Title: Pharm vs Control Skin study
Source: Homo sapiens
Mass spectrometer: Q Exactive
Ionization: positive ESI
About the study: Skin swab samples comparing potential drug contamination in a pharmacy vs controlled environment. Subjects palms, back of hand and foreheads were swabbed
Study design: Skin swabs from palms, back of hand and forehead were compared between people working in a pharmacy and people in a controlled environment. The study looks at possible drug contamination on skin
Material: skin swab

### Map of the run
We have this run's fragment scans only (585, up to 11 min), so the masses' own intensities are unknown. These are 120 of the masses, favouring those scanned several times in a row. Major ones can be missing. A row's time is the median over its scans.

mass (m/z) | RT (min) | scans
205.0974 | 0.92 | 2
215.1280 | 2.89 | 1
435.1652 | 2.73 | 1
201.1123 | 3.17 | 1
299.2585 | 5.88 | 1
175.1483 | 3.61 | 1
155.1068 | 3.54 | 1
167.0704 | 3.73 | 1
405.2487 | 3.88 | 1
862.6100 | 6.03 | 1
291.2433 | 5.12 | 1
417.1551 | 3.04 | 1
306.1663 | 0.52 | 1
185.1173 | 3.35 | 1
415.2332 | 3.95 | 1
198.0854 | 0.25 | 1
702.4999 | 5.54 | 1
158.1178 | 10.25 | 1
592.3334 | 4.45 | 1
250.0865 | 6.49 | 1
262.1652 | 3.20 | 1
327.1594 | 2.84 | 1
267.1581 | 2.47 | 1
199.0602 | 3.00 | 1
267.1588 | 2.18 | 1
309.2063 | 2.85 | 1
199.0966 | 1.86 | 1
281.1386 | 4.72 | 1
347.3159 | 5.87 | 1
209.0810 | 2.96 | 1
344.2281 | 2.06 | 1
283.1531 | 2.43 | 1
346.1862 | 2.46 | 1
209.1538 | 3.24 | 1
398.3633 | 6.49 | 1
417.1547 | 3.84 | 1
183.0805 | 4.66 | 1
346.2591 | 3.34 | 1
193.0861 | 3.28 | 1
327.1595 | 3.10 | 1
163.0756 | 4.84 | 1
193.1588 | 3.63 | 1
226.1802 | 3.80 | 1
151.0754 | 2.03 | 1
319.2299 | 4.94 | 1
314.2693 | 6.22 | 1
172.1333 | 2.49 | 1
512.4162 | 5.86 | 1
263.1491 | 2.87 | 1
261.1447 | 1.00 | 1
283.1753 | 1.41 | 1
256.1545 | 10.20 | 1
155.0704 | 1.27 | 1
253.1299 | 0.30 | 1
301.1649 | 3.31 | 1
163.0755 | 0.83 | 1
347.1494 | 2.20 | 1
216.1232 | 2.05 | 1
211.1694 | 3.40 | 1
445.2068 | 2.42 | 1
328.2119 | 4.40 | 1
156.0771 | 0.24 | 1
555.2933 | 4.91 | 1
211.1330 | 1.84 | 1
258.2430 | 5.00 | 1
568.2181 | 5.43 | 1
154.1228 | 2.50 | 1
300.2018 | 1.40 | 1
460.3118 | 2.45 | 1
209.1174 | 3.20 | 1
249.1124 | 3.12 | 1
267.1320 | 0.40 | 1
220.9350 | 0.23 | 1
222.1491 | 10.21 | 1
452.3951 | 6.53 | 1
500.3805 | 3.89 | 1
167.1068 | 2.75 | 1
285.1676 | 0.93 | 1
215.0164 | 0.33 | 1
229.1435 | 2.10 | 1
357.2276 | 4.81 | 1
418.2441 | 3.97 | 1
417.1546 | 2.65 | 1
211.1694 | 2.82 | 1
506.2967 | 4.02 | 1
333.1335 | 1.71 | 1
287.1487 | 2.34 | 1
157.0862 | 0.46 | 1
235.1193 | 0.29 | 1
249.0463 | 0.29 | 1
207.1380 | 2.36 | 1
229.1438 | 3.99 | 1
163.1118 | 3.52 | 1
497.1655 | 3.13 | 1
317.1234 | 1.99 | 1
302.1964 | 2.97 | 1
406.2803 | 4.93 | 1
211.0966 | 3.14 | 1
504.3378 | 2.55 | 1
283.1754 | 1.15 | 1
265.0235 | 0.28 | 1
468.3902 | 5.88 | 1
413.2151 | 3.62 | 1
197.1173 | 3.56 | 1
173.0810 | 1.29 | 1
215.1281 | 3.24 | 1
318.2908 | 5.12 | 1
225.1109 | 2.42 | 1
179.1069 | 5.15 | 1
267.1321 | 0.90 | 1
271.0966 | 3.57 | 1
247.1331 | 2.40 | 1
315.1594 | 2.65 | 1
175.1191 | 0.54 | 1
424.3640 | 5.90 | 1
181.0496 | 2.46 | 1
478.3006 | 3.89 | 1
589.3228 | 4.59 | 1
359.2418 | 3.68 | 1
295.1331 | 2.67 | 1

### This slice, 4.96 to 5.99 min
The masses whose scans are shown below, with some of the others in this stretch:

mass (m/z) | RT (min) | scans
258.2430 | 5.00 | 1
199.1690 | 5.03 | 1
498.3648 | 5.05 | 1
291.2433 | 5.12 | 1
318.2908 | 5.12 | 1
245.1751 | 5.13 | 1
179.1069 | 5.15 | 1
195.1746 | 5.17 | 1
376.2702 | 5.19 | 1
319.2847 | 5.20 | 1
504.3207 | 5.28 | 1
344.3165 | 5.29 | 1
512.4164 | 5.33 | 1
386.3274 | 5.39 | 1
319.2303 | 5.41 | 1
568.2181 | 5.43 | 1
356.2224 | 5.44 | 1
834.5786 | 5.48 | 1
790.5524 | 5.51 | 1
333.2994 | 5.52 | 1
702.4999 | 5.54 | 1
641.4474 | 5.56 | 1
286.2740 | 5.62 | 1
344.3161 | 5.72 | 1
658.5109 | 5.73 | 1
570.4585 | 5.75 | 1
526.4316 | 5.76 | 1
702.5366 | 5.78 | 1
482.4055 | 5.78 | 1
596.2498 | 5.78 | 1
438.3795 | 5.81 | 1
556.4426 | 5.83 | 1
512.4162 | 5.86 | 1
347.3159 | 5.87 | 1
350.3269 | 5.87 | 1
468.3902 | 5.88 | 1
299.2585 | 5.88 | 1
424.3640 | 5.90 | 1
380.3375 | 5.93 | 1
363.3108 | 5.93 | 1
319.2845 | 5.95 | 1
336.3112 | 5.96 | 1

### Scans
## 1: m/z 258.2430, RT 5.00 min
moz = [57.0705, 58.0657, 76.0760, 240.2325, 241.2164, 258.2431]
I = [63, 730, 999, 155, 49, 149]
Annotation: C15H32NO2+; most likely C15H31NO2 as [M+H]+. No structure assigned. Confidence 0.99. Class: Fatty Acyls.
Annotated peaks: 258.2431 precursor; 241.2164 C15H29O2+ (loss of NH3); 240.2325 C15H30NO+ (loss of H2O); 76.0760 C3H10NO+; 58.0657 C3H8N+; 57.0705 C4H9+

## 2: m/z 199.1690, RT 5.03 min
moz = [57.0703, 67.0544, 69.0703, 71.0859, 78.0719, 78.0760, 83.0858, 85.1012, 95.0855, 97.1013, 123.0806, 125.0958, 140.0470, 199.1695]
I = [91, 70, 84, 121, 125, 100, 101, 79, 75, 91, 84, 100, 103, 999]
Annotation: Ion formula probably C12H23O2+. A better scan would help confirm this. Confidence 0.86.
Annotated peaks: 199.1695 precursor; 125.0958 C8H13O+ (loss of C4H10O); 97.1013 C7H13+; 95.0855 C7H11+; 85.1012 C6H13+; 83.0858 C6H11+; 71.0859 C5H11+; 69.0703 C5H9+; 67.0544 C5H7+; 57.0703 C4H9+

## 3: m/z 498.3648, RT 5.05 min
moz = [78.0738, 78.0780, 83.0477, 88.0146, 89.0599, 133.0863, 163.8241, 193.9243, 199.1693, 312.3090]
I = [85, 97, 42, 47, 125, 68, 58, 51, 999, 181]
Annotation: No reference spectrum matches. Tentative formulas, best first: C24H52NO9+ 0.15. Fragments with one fitting formula: 133.0863 C6H13O3+, 89.0599 C4H9O2+.

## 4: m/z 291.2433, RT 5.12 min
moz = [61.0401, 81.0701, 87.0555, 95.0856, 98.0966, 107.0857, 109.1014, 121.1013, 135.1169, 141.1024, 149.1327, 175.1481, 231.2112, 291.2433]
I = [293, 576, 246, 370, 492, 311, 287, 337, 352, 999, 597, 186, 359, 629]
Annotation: Ion formula probably C18H31N2O+. Confidence 0.89.
Annotated peaks: 291.2433 precursor; 231.2112 C17H27+ (loss of CH4N2O); 175.1481 C13H19+; 149.1327 C11H17+; 141.1024 C7H13N2O+; 135.1169 C10H15+; 121.1013 C9H13+; 109.1014 C8H13+; 107.0857 C8H11+; 98.0966 C6H12N+; 95.0856 C7H11+; 87.0555 C3H7N2O+; 81.0701 C6H9+

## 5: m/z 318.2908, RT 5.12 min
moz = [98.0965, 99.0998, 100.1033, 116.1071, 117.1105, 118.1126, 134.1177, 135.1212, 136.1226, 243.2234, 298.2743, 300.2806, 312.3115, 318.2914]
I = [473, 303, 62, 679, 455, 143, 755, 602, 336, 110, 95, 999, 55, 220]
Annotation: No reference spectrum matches. No formula scored well. Losses from the precursor: H2O to 300.2806. Fragments with one fitting formula: 116.1071 C6H14NO+, 98.0965 C6H12N+.

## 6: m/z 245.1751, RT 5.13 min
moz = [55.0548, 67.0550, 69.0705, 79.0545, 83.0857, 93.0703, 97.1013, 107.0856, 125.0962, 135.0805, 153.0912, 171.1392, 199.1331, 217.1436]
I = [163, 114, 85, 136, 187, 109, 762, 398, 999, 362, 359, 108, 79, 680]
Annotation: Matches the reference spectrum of Diethyl azelate. Formula C13H24O4, ion [M+H]+, structure CCOC(=O)CCCCCCCC(=O)OCC. Belongs to Lipids and lipid-like molecules / Fatty Acyls.
Annotated peaks: 217.1436 C11H21O4+ (loss of C2H4); 199.1331 C11H19O3+ (loss of C2H6O); 125.0962 C8H13O+; 107.0856 C8H11+; 97.1013 C7H13+; 93.0703 C7H9+; 83.0857 C6H11+

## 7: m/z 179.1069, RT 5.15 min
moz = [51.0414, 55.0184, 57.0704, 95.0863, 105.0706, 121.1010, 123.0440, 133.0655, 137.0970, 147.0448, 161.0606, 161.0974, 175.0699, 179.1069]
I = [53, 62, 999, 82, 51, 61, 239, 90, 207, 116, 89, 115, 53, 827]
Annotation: C11H15O2+; most likely C11H14O2 as [M+H]+. No structure assigned. Confidence 0.95.
Annotated peaks: 179.1069 precursor; 137.0970 C9H13O+ (loss of C2H2O); 133.0655 C9H9O+ (loss of C2H6O); 123.0440 C7H7O2+ (loss of C4H8); 121.1010 C9H13+ (loss of C2H2O2); 105.0706 C8H9+ (loss of C3H6O2); 95.0863 C7H11+ (loss of C4H4O2); 57.0704 C4H9+; 55.0184 C3H3O+

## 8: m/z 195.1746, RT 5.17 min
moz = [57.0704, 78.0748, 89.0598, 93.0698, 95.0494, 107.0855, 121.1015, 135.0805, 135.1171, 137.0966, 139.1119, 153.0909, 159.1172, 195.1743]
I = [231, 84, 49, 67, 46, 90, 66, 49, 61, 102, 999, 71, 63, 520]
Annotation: Ion formula C13H23O+; adduct and structure open. Confidence 1.00.
Annotated peaks: 195.1743 precursor; 139.1119 C9H15O+ (loss of C4H8); 137.0966 C9H13O+ (loss of C4H10); 135.1171 C10H15+ (loss of C3H8O); 121.1015 C9H13+ (loss of C4H10O); 107.0855 C8H11+ (loss of C5H12O); 95.0494 C6H7O+; 93.0698 C7H9+; 57.0704 C4H9+

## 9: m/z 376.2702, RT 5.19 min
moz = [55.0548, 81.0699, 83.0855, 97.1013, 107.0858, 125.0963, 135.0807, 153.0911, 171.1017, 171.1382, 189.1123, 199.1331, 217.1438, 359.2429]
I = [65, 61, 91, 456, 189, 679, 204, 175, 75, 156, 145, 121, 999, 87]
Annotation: C19H38NO6+; most likely C19H34O6 as [M+NH4]+. No structure assigned. Confidence 0.97.
Annotated peaks: 359.2429 C19H35O6+ (loss of NH3); 217.1438 C11H21O4+; 199.1331 C11H19O3+; 189.1123 C9H17O4+; 171.1382 C10H19O2+; 171.1017 C9H15O3+; 153.0911 C9H13O2+; 135.0807 C9H11O+; 125.0963 C8H13O+; 107.0858 C8H11+; 97.1013 C7H13+; 83.0855 C6H11+; 81.0699 C6H9+; 55.0548 C4H7+
Chance of each structure for C19H34O6 [M+NH4]+: CCOC(=O)CCCCCCCC(=O)OCCCCCCCC(=O)O (in silico) (0.17); CCOC(=O)CCCCCCCOC(=O)CCCCCCCC(=O)O (in silico) (0.03); not listed (0.80)

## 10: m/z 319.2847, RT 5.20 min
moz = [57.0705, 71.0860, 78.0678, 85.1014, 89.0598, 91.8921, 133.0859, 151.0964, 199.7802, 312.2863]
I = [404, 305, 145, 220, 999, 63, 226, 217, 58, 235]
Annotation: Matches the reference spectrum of Triethylene Glycol Monododecyl Ether. Formula C18H38O4, ion [M+H]+, structure CCCCCCCCCCCCOCCOCCOCCO. Branching and double-bond position are not determined by this spectrum.
Annotated peaks: 151.0964 C6H15O4+; 85.1014 C6H13+; 71.0860 C5H11+; 57.0705 C4H9+

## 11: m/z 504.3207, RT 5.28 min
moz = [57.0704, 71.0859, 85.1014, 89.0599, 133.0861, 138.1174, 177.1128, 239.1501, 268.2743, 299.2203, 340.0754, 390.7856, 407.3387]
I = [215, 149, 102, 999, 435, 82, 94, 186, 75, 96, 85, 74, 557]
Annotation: [M+NH4]+ of C22H46O9S; probably C12-alkyl-5-ethoxy-sulfate, CCCCCCCCCCCCOCCOCCOCCOCCOCCOS(=O)(=O)O or a near isomer. Confidence 0.71. Class: Organic sulfuric acids and derivatives.
Annotated peaks: 239.1501 C10H23O6+; 177.1128 C8H17O4+; 133.0861 C6H13O3+; 89.0599 C4H9O2+; 85.1014 C6H13+; 71.0859 C5H11+; 57.0704 C4H9+

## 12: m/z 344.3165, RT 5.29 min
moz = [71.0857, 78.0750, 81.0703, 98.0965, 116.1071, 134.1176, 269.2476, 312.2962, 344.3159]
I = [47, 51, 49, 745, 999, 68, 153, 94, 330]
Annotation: C20H42NO3+; most likely C20H41NO3 as [M+H]+. No structure assigned. Confidence 0.98. Class: Fatty Acyls.
Annotated peaks: 344.3159 precursor; 269.2476 C17H33O2+ (loss of C3H9NO); 134.1176 C6H16NO2+; 116.1071 C6H14NO+; 98.0965 C6H12N+; 81.0703 C6H9+; 71.0857 C5H11+
Chance of each structure for C20H41NO3 [M+H]+: N,N-bis(2-hydroxypropyl)tetradecanamide, CCCCCCCCCCCCCC(=O)N(CC(C)O)CC(C)O (0.26); not listed (0.74)

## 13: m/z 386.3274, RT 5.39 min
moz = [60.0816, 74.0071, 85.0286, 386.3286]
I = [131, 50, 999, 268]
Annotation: Ion formula probably C22H44NO4+. A better scan would help confirm this. Confidence 0.90.
Annotated peaks: 386.3286 precursor; 85.0286 C4H5O2+; 60.0816 C3H10N+

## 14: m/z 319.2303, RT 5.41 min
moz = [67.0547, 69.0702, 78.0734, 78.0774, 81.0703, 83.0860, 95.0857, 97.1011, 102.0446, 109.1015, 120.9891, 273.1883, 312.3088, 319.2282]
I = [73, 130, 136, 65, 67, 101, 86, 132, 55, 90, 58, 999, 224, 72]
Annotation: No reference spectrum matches. Tentative formulas, best first: C17H35O3S+ 0.72. If right, neutral C17H34O3S, [M+H]+. If C17H35O3S+: assigned product ions: 273.1883 C15H29O2S+, 109.1015 C8H13+, 97.1011 C7H13+, 95.0857 C7H11+, 83.0860 C6H11+, 81.0703 C6H9+, 69.0702 C5H9+, 67.0547 C5H7+. Losses from the precursor: C2H6O to 273.1883.

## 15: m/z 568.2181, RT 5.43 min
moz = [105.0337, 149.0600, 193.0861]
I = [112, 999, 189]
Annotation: C30H34NO10+; most likely C30H30O10 as [M+NH4]+. No structure assigned. Confidence 0.99.
Annotated peaks: 193.0861 C11H13O3+; 149.0600 C9H9O2+; 105.0337 C7H5O+
Chance of each structure for C30H30O10 [M+NH4]+: O=C(OCCOCCOC(=O)c1ccccc1C(=O)OCCOCCOC(=O)c1ccccc1)c1ccccc1 (in silico) (0.19); not listed (0.81)

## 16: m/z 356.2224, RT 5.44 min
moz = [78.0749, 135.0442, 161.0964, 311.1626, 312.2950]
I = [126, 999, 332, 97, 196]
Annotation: Ion formula C22H30NO3+; adduct and structure open. Confidence 0.91.
Annotated peaks: 161.0964 C11H13O+; 135.0442 C8H7O2+

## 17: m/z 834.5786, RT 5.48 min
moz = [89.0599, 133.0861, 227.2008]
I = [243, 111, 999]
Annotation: [M+NH4]+ of C40H80O16; probably CCCCCCCCCCCC(=O)OCCOCCOCCOCCOCCOCCOCCOCCOCCOCCOCCOCCOCCOCCO or a near isomer. Confidence 0.75. Class: Fatty Acyls.
Annotated peaks: 227.2008 C14H27O2+; 133.0861 C6H13O3+; 89.0599 C4H9O2+

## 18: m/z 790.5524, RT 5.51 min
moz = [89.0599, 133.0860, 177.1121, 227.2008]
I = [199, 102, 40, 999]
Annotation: [M+NH4]+ of C38H76O15; probably CCCCCCCCCCCC(=O)OCCOCCOCCOCCOCCOCCOCCOCCOCCOCCOCCOCCOCCO or a near isomer. Confidence 0.72. Class: Fatty Acyls.
Annotated peaks: 227.2008 C14H27O2+; 177.1121 C8H17O4+; 133.0860 C6H13O3+; 89.0599 C4H9O2+

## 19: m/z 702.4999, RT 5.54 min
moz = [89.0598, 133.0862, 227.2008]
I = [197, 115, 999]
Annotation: [M+NH4]+ of C34H68O13; probably CCCCCCCCCCCC(=O)OCCOCCOCCOCCOCCOCCOCCOCCOCCOCCOCCO or a near isomer. Confidence 0.75. Class: Fatty Acyls.
Annotated peaks: 227.2008 C14H27O2+; 133.0862 C6H13O3+; 89.0598 C4H9O2+

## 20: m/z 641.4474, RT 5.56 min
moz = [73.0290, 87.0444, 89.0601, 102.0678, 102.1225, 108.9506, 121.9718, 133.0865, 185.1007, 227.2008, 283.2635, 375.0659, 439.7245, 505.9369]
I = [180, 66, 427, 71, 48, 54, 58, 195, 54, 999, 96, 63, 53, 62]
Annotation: Ion formula probably C32H65O12+. Another ion of the same compound would help confirm this. Confidence 0.88.
Annotated peaks: 283.2635 C18H35O2+; 227.2008 C14H27O2+; 133.0865 C6H13O3+; 89.0601 C4H9O2+; 87.0444 C4H7O2+; 73.0290 C3H5O2+

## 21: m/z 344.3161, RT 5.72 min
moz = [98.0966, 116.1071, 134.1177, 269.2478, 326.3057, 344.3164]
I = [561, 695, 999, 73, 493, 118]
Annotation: C20H42NO3+; most likely C20H41NO3 as [M+H]+. No structure assigned. Confidence 1.00. Class: Fatty Acyls.
Annotated peaks: 344.3164 precursor; 326.3057 C20H40NO2+ (loss of H2O); 269.2478 C17H33O2+ (loss of C3H9NO); 134.1177 C6H16NO2+; 116.1071 C6H14NO+; 98.0966 C6H12N+
Chance of each structure for C20H41NO3 [M+H]+: N,N-bis(2-hydroxypropyl)tetradecanamide, CCCCCCCCCCCCCC(=O)N(CC(C)O)CC(C)O (0.48); not listed (0.52)

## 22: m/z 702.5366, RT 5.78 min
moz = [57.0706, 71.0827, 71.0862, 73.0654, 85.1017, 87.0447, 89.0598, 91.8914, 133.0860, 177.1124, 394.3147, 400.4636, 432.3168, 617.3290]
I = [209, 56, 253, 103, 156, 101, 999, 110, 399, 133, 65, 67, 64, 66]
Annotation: C35H76NO12+; most likely C35H72O12 as [M+NH4]+. No structure assigned. Confidence 0.91. Class: Organooxygen compounds.
Annotated peaks: 177.1124 C8H17O4+; 133.0860 C6H13O3+; 89.0598 C4H9O2+; 87.0447 C4H7O2+; 85.1017 C6H13+; 73.0654 C4H9O+; 71.0862 C5H11+; 57.0706 C4H9+

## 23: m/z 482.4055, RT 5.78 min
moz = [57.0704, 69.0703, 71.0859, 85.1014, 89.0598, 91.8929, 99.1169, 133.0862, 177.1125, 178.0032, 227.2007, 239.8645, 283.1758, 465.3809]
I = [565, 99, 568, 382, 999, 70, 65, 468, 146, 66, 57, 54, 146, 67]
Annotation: C25H56NO7+; most likely C25H52O7 as [M+NH4]+. No structure assigned. Confidence 0.97. Class: Organooxygen compounds.
Annotated peaks: 283.1758 C12H27O7+; 227.2007 C14H27O2+; 99.1169 C7H15+; 85.1014 C6H13+; 71.0859 C5H11+; 69.0703 C5H9+; 57.0704 C4H9+

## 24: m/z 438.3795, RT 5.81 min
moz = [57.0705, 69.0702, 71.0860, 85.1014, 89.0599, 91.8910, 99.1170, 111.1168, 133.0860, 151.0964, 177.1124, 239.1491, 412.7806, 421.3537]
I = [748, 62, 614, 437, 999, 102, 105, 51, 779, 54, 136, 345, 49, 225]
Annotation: C23H52NO6+; most likely C23H48O6 as [M+NH4]+. No structure assigned. Confidence 0.98. Class: Organooxygen compounds.
Annotated peaks: 421.3537 C23H49O6+ (loss of NH3); 239.1491 C10H23O6+; 151.0964 C6H15O4+; 111.1168 C8H15+; 99.1170 C7H15+; 85.1014 C6H13+; 71.0860 C5H11+; 69.0702 C5H9+; 57.0705 C4H9+

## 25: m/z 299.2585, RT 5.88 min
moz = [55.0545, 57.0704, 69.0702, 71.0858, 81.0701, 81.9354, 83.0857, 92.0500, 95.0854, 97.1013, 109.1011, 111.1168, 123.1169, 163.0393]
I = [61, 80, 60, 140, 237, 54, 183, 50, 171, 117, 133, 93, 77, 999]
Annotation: Ion formula C18H35O3+; adduct and structure open.

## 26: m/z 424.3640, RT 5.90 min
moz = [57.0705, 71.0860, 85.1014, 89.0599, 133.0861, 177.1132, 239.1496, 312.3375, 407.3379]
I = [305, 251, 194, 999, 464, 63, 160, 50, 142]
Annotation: Tentatively Laureth-5, CCCCCCCCCCCCOCCOCCOCCOCCOCCO or a related isomer (C22H46O6, [M+NH4]+). Confidence 0.69. Class: Organooxygen compounds.
Annotated peaks: 407.3379 C22H47O6+ (loss of NH3); 239.1496 C10H23O6+; 85.1014 C6H13+; 71.0860 C5H11+; 57.0705 C4H9+

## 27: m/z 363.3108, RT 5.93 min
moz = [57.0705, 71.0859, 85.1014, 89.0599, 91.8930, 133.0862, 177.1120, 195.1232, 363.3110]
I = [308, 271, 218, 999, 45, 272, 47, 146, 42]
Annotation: [M+H]+ of C20H42O5; probably 3,6,9,12-Tetraoxatetracosan-1-ol, CCCCCCCCCCCCOCCOCCOCCOCCO or a near isomer. Confidence 0.90. Class: Organooxygen compounds.
Annotated peaks: 363.3110 precursor; 195.1232 C8H19O5+; 85.1014 C6H13+; 71.0859 C5H11+; 57.0705 C4H9+

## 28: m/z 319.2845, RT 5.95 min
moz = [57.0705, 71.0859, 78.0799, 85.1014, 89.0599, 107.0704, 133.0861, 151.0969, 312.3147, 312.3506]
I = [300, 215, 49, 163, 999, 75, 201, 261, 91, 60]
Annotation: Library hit: Triethylene Glycol Monododecyl Ether; C18H38O4; [M+H]+; CCCCCCCCCCCCOCCOCCOCCO. Branching and double-bond position are not determined by this spectrum.
Annotated peaks: 151.0969 C6H15O4+; 107.0704 C4H11O3+; 85.1014 C6H13+; 71.0859 C5H11+; 57.0705 C4H9+

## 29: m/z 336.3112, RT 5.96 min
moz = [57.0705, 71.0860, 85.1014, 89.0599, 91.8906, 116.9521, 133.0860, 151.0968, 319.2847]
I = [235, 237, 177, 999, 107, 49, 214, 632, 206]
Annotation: Comes out with scan 28, and together they fit one molecule, C18H38O4, as [M+H]+ there and [M+NH4]+ here. [M+NH4]+ of C18H38O4; probably Triethylene Glycol Monododecyl Ether, CCCCCCCCCCCCOCCOCCOCCO or a near isomer. Confidence 0.78. Class: Organooxygen compounds.
Annotated peaks: 319.2847 C18H39O4+ (loss of NH3); 151.0968 C6H15O4+; 85.1014 C6H13+; 71.0860 C5H11+; 57.0705 C4H9+

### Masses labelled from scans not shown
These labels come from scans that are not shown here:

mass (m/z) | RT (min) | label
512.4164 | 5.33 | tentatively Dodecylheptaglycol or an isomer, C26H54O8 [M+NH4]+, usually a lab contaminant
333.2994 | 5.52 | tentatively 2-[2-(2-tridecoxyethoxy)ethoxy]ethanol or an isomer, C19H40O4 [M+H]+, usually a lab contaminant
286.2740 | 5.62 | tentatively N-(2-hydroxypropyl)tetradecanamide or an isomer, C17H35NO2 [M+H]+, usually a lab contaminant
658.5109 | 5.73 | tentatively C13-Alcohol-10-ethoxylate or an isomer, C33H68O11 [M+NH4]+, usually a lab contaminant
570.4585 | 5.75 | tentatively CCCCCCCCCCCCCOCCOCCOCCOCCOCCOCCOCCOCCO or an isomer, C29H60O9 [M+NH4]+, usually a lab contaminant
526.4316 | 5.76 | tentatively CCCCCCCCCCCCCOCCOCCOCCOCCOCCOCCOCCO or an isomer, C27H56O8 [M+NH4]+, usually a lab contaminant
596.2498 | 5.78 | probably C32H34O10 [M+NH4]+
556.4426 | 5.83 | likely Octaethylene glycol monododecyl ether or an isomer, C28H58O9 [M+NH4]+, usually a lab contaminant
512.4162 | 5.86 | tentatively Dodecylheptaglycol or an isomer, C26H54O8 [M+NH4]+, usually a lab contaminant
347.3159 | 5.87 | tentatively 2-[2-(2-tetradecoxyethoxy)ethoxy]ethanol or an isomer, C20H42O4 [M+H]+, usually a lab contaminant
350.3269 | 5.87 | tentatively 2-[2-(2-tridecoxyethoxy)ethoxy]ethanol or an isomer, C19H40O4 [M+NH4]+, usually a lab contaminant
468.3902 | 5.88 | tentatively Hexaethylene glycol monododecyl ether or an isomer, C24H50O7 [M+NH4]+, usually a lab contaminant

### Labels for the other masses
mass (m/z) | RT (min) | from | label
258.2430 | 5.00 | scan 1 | probably C15H31NO2 [M+H]+
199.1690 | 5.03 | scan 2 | tentatively C12H23O2+
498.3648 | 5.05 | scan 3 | unlabelled
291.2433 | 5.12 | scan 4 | tentatively C18H31N2O+
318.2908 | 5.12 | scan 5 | unlabelled
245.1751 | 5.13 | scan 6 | putatively Diethyl azelate, C13H24O4 [M+H]+, usually a lab contaminant
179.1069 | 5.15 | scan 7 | probably C11H14O2 [M+H]+
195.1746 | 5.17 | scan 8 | C13H23O+
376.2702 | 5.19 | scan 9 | probably C19H34O6 [M+NH4]+
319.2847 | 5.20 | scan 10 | putatively Triethylene Glycol Monododecyl Ether or an isomer, C18H38O4 [M+H]+, usually a lab contaminant
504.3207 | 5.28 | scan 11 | likely C12-alkyl-5-ethoxy-sulfate or an isomer, C22H46O9S [M+NH4]+, usually a lab contaminant
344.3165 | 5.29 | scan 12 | probably C20H41NO3 [M+H]+
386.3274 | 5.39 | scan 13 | tentatively C22H44NO4+
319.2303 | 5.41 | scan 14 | unlabelled
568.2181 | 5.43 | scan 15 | probably C30H30O10 [M+NH4]+
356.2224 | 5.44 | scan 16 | C22H30NO3+
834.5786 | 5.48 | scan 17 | likely CCCCCCCCCCCC(=O)OCCOCCOCCOCCOCCOCCOCCOCCOCCOCCOCCOCCOCCOCCO or an isomer, C40H80O16 [M+NH4]+, usually a lab contaminant
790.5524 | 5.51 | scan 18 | likely CCCCCCCCCCCC(=O)OCCOCCOCCOCCOCCOCCOCCOCCOCCOCCOCCOCCOCCO or an isomer, C38H76O15 [M+NH4]+, usually a lab contaminant
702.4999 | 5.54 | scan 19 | likely CCCCCCCCCCCC(=O)OCCOCCOCCOCCOCCOCCOCCOCCOCCOCCOCCO or an isomer, C34H68O13 [M+NH4]+, usually a lab contaminant
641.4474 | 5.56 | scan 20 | tentatively C32H65O12+
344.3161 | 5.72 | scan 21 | probably C20H41NO3 [M+H]+
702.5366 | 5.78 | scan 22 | probably C35H72O12 [M+NH4]+
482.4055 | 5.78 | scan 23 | probably C25H52O7 [M+NH4]+
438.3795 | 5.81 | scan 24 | probably C23H48O6 [M+NH4]+
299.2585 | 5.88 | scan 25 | probably C18H35O3+
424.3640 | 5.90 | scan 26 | tentatively Laureth-5 or an isomer, C22H46O6 [M+NH4]+, usually a lab contaminant
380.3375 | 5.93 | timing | probably [M+NH4]+ of the molecule that gives 363.3108 (likely 3,6,9,12-Tetraoxatetracosan-1-ol or an isomer), usually a lab contaminant
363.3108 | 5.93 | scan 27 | likely 3,6,9,12-Tetraoxatetracosan-1-ol or an isomer, C20H42O5 [M+H]+, usually a lab contaminant
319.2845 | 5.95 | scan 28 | putatively Triethylene Glycol Monododecyl Ether or an isomer, C18H38O4 [M+H]+, usually a lab contaminant
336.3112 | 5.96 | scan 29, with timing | probably [M+NH4]+ of the molecule that gives 319.2845 (putatively Triethylene Glycol Monododecyl Ether or an isomer), usually a lab contaminant

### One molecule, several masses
- At 5.93 min, 2 masses probably come from one molecule, likely 3,6,9,12-Tetraoxatetracosan-1-ol or an isomer (C20H42O5), usually a lab contaminant: 363.3108 [M+H]+ and 380.3375 [M+NH4]+.
- At 5.95 min, 2 masses probably come from one molecule, putatively Triethylene Glycol Monododecyl Ether or an isomer (C18H38O4), usually a lab contaminant: 319.2845 [M+H]+ and 336.3112 [M+NH4]+.